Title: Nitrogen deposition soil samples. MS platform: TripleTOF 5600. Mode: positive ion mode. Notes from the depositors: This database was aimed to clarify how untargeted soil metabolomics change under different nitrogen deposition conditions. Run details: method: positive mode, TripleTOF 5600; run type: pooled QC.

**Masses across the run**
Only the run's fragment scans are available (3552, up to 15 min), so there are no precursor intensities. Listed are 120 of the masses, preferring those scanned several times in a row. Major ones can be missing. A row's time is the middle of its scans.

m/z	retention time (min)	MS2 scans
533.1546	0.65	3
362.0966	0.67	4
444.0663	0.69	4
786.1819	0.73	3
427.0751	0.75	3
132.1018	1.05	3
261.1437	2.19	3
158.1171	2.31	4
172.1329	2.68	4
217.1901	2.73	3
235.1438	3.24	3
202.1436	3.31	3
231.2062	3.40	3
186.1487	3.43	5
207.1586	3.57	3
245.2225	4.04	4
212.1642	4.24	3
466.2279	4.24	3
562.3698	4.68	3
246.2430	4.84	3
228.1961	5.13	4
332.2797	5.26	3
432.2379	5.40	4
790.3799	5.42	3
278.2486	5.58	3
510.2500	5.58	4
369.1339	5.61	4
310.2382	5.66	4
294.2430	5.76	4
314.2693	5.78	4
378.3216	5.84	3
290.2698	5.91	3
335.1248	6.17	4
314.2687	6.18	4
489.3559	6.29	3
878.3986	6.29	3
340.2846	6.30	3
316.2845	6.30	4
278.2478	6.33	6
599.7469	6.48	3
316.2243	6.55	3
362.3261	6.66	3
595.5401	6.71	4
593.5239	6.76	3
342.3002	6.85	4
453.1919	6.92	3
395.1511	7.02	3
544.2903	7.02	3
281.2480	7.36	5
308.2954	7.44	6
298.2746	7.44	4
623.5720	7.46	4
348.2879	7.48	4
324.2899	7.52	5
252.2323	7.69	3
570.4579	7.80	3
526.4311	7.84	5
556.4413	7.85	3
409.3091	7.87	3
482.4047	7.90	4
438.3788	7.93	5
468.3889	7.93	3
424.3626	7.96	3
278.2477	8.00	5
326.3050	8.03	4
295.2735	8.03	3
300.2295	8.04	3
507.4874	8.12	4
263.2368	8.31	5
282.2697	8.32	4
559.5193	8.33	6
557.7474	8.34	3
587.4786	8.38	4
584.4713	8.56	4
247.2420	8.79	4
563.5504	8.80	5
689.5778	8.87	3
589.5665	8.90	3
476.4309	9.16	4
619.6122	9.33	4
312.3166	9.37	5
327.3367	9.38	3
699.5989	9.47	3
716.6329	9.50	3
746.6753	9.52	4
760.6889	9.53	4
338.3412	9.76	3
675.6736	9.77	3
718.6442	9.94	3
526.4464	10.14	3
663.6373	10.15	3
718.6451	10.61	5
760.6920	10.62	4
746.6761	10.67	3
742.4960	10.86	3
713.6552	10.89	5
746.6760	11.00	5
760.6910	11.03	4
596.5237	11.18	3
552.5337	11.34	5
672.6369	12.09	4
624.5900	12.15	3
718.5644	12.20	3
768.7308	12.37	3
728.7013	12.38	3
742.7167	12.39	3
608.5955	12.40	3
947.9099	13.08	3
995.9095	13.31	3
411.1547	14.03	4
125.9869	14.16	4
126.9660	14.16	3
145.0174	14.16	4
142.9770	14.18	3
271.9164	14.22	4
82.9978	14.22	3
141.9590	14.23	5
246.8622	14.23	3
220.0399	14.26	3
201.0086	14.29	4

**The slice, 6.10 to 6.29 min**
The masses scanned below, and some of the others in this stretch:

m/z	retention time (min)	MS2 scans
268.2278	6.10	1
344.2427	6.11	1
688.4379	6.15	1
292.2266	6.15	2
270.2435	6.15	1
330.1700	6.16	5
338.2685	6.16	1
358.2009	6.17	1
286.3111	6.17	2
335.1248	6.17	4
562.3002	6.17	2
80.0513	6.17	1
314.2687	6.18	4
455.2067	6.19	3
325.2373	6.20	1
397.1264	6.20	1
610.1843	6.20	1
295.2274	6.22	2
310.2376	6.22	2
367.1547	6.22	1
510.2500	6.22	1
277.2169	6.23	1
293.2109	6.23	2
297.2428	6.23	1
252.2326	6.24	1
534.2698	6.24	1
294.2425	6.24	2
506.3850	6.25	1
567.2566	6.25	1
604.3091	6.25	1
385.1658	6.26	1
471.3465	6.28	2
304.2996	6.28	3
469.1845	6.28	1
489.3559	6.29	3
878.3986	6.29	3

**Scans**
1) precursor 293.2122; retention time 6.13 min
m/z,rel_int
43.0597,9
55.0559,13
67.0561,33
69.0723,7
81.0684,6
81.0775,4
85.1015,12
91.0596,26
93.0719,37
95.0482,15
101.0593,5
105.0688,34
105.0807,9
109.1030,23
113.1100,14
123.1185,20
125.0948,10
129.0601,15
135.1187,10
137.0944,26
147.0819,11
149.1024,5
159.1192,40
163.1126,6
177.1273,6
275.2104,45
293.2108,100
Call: Best ion formula, uncertain: C18H29O3+. Much of the strong signal is not assigned to this ion.

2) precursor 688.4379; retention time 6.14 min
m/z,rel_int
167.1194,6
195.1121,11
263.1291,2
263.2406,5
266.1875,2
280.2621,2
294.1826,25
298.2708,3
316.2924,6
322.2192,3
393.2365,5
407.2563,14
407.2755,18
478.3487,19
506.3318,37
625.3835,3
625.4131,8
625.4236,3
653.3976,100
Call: Losses from the precursor: H2O + NH3 to 653.3976. By mass alone: 167.1194 C9H15N2O+.

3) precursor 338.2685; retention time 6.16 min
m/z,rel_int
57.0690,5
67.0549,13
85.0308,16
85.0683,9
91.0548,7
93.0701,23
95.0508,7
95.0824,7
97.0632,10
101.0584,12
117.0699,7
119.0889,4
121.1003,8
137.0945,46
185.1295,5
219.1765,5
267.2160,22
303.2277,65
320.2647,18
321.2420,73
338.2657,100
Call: The ion is C20H36NO3+.

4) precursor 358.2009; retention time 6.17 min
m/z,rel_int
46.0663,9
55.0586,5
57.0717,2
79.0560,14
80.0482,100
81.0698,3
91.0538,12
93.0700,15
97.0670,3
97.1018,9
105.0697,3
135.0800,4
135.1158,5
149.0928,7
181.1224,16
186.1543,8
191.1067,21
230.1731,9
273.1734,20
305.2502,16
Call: Best ion formula, uncertain: C21H28NO4+. This scan alone may not settle the call. Confidence 0.76.
Fragment ions: 191.1067 = C12H15O2+ | 181.1224 = C11H17O2+ | 135.1158 = C10H15+ | 97.1018 = C7H13+ | 93.0700 = C7H9+ | 91.0538 = C7H7+ | 80.0482 = C5H6N+ | 46.0663 = C2H8N+

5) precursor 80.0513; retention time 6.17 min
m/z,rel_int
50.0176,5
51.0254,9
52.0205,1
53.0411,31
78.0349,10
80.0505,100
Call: The ion is C5H6N+.

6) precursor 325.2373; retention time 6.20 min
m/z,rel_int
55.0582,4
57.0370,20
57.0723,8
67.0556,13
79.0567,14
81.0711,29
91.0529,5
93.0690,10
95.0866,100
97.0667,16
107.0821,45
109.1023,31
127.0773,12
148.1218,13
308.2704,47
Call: By mass alone: 109.1023 C8H13+, 95.0866 C7H11+, 81.0711 C6H9+, 67.0556 C5H7+.

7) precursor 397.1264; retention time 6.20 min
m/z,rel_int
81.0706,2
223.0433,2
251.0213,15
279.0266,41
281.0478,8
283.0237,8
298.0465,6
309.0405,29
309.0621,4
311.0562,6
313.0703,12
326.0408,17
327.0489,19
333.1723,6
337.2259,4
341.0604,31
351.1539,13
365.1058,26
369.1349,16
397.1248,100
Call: C22H21O7+; most likely C22H20O7 as [M+H]+. No structure assigned. Confidence 0.81.
Fragment ions: 397.1248 = C22H21O7+ precursor | 369.1349 = C21H21O6+ (loss of CO) | 365.1058 = C21H17O6+ (loss of CH4O) | 327.0489 = C17H11O7+ (loss of C5H10) | 313.0703 = C17H13O6+ (loss of C5H8O) | 311.0562 = C17H11O6+ (loss of C5H10O) | 309.0405 = C17H9O6+ (loss of C5H12O) | 81.0706 = C6H9+

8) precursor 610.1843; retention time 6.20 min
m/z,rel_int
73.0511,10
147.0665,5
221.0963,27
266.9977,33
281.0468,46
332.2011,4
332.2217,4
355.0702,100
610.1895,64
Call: Likely siloxane background ion. This scan alone may not settle the call. Confidence 0.93.

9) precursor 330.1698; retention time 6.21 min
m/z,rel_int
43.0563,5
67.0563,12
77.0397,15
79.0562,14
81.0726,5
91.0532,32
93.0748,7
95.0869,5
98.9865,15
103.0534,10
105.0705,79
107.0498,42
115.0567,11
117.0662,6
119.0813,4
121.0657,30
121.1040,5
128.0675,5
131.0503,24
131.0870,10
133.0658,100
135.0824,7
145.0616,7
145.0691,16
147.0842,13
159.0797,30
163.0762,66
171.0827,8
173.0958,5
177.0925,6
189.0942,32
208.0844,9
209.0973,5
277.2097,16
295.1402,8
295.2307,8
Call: [M+NH4]+ of C19H20O4; a weak lead is c1cc(OCC2CO2)ccc1Cc1ccc(OCC2CO2)cc1 or something close to it. Confidence 0.55. Class: Benzene and substituted derivatives.
Ranked candidates for C19H20O4 [M+NH4]+: c1cc(OCC2CO2)ccc1Cc1ccc(OCC2CO2)cc1, p=0.30 | c1ccc(OCC2CO2)c(Cc2ccccc2OCC2CO2)c1, p=0.12 | c1ccc(OCC2CO2)c(Cc2ccc(OCC3CO3)cc2)c1, p=0.07 | other, p=0.51
Fragment ions: 209.0973 = C15H13O+ | 177.0925 = C11H13O2+ | 173.0958 = C12H13O+ | 163.0762 = C10H11O2+ | 159.0797 = C11H11O+ | 133.0658 = C9H9O+ | 131.0870 = C10H11+ | 131.0503 = C9H7O+ | 121.0657 = C8H9O+ | 107.0498 = C7H7O+ | 105.0705 = C8H9+ | 103.0534 = C8H7+ | 95.0869 = C7H11+ | 91.0532 = C7H7+ | 77.0397 = C6H5+

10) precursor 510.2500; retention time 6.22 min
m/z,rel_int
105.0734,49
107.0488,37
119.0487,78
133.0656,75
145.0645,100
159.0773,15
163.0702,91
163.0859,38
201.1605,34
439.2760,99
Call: Best ion formula, uncertain: C29H36NO7+. This ion alone may not settle the call.

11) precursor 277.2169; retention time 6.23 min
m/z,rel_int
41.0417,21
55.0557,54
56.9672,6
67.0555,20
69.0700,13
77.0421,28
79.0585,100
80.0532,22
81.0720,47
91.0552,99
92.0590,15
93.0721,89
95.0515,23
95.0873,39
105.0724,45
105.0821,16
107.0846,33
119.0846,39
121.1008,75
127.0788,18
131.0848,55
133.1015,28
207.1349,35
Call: By mass alone: 133.1015 C10H13+, 91.0552 C7H7+, 69.0700 C5H9+, 67.0555 C5H7+, 55.0557 C4H7+.

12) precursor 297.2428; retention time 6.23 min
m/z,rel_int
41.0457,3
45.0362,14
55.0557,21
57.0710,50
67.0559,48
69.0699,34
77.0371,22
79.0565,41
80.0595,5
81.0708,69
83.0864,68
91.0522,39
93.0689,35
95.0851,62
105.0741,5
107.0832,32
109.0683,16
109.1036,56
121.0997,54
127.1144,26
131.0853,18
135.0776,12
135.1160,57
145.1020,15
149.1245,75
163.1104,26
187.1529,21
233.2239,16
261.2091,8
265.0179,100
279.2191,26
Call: The ion is C18H33O3+. Much of the strong signal is not assigned to this ion.

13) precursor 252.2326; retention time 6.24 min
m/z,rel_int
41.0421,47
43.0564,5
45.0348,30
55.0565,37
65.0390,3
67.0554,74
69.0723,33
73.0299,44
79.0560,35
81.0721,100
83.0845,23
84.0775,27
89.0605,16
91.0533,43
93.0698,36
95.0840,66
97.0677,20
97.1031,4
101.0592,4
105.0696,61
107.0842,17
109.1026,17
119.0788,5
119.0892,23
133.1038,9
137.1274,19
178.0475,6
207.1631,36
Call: The ion is C16H30NO+. This ion alone may not settle the call. Much of the strong signal is not assigned to this ion.

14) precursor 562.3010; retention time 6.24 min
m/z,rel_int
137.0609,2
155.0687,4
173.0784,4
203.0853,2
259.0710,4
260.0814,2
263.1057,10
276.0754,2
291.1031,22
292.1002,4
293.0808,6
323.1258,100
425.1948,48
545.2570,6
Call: Best ion formula, uncertain: C30H44NO9+. Much of the strong signal is not assigned to this ion.

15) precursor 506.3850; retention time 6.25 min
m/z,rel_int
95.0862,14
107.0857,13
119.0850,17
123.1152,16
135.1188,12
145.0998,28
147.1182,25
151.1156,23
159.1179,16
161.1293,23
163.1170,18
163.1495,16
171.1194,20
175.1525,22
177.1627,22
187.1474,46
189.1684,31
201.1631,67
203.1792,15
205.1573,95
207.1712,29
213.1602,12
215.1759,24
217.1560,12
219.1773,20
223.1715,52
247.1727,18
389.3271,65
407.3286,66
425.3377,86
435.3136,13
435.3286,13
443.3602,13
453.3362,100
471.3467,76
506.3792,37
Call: [M+NH4]+ of C30H48O5; probably euscaphic acid, CC1CCC2(C(=O)O)CCC3(C)C(=CCC4C5(C)CC(O)C(O)C(C)(C)C5CCC43C)C2C1(C)O or a near isomer. Confidence 0.73. Class: Prenol lipids.
Ranked candidates for C30H48O5 [M+NH4]+: euscaphic acid, CC1CCC2(C(=O)O)CCC3(C)C(=CCC4C5(C)CC(O)C(O)C(C)(C)C5CCC43C)C2C1(C)O, p=0.08 | arjunic acid, CC1(C)CCC2(C(=O)O)CCC3(C)C(=CCC4C5(C)CC(O)C(O)C(C)(C)C5CCC43C)C2C1O, p=0.05 | other, p=0.87
Fragment ions: 506.3792 = C30H52NO5+ precursor | 471.3467 = C30H47O4+ (loss of H2O + NH3) | 453.3362 = C30H45O3+ (loss of 2 H2O + NH3) | 435.3286 = C30H43O2+ | 425.3377 = C29H45O2+ | 407.3286 = C29H43O+ | 389.3271 = C22H45O5+ | 223.1715 = C14H23O2+ | 205.1573 = C14H21O+ | 203.1792 = C15H23+ | 201.1631 = C15H21+ | 187.1474 = C14H19+ | 177.1627 = C13H21+ | 163.1495 = C12H19+ | 159.1179 = C12H15+ | 147.1182 = C11H15+ | 145.0998 = C11H13+ | 119.0850 = C9H11+ | 107.0857 = C8H11+ | 95.0862 = C7H11+

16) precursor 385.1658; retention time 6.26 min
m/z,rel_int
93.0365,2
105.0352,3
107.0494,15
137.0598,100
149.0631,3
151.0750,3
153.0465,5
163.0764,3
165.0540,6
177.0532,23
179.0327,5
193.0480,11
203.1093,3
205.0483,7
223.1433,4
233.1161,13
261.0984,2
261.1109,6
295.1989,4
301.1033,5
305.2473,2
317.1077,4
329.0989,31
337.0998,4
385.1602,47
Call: [M+H]+ of C22H24O6; a weak lead is COc1ccc(C2COc3cc(OC)c(CC=C(C)C)c(O)c3C2=O)c(O)c1 or something close to it. Confidence 0.51. Class: Isoflavonoids.
Fragment ions: 261.1109 = C15H17O4+ | 233.1161 = C14H17O3+ | 205.0483 = C11H9O4+ | 193.0480 = C10H9O4+ | 179.0327 = C9H7O4+ | 177.0532 = C10H9O3+ | 165.0540 = C9H9O3+ | 137.0598 = C8H9O2+ | 107.0494 = C7H7O+

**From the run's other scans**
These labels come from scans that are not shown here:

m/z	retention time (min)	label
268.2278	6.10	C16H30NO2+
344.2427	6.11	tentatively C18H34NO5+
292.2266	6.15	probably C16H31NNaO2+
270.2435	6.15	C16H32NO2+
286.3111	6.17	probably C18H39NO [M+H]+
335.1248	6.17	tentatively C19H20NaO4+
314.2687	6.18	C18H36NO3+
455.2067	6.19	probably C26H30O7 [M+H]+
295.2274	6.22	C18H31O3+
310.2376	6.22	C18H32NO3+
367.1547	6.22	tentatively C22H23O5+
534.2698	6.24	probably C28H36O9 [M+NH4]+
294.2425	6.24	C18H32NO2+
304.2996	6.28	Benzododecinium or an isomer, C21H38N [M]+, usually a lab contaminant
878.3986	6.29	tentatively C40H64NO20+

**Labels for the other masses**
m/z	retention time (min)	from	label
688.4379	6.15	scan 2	unknown
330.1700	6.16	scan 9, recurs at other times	tentatively c1cc(OCC2CO2)ccc1Cc1ccc(OCC2CO2)cc1 or an isomer, C19H20O4 [M+NH4]+, usually a lab contaminant (perhaps background, or a peak's tail)
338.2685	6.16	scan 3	probably C20H36NO3+
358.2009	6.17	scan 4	tentatively C21H28NO4+
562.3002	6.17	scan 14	tentatively C30H44NO9+ (the spectrum may be mixed)
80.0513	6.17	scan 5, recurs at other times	probably C5H6N+ (perhaps background, or a peak's tail)
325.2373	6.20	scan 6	unknown
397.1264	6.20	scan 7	probably C22H20O7 [M+H]+
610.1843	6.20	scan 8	probably a siloxane background ion
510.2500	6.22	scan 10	tentatively C29H36NO7+
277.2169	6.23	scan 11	unknown
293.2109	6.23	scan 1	tentatively C18H29O3+ (the spectrum may be mixed)
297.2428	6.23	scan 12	probably C18H33O3+ (the spectrum may be mixed)
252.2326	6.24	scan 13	probably C16H30NO+ (the spectrum may be mixed)
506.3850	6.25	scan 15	likely euscaphic acid or an isomer, C30H48O5 [M+NH4]+
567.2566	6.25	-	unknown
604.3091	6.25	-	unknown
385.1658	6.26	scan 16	tentatively COc1ccc(C2COc3cc(OC)c(CC=C(C)C)c(O)c3C2=O)c(O)c1 or an isomer, C22H24O6 [M+H]+
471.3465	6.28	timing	probably [M+H-H2O]+ of the molecule that gives 506.3850 (likely euscaphic acid or an isomer)
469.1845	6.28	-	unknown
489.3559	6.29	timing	probably [M+H]+ of the molecule that gives 506.3850 (likely euscaphic acid or an isomer)

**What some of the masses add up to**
- At 6.25 min, 3 masses probably come from one molecule, likely euscaphic acid or an isomer (C30H48O5): 506.3850 [M+NH4]+, 489.3559 [M+H]+ and 471.3465 [M+H-H2O]+.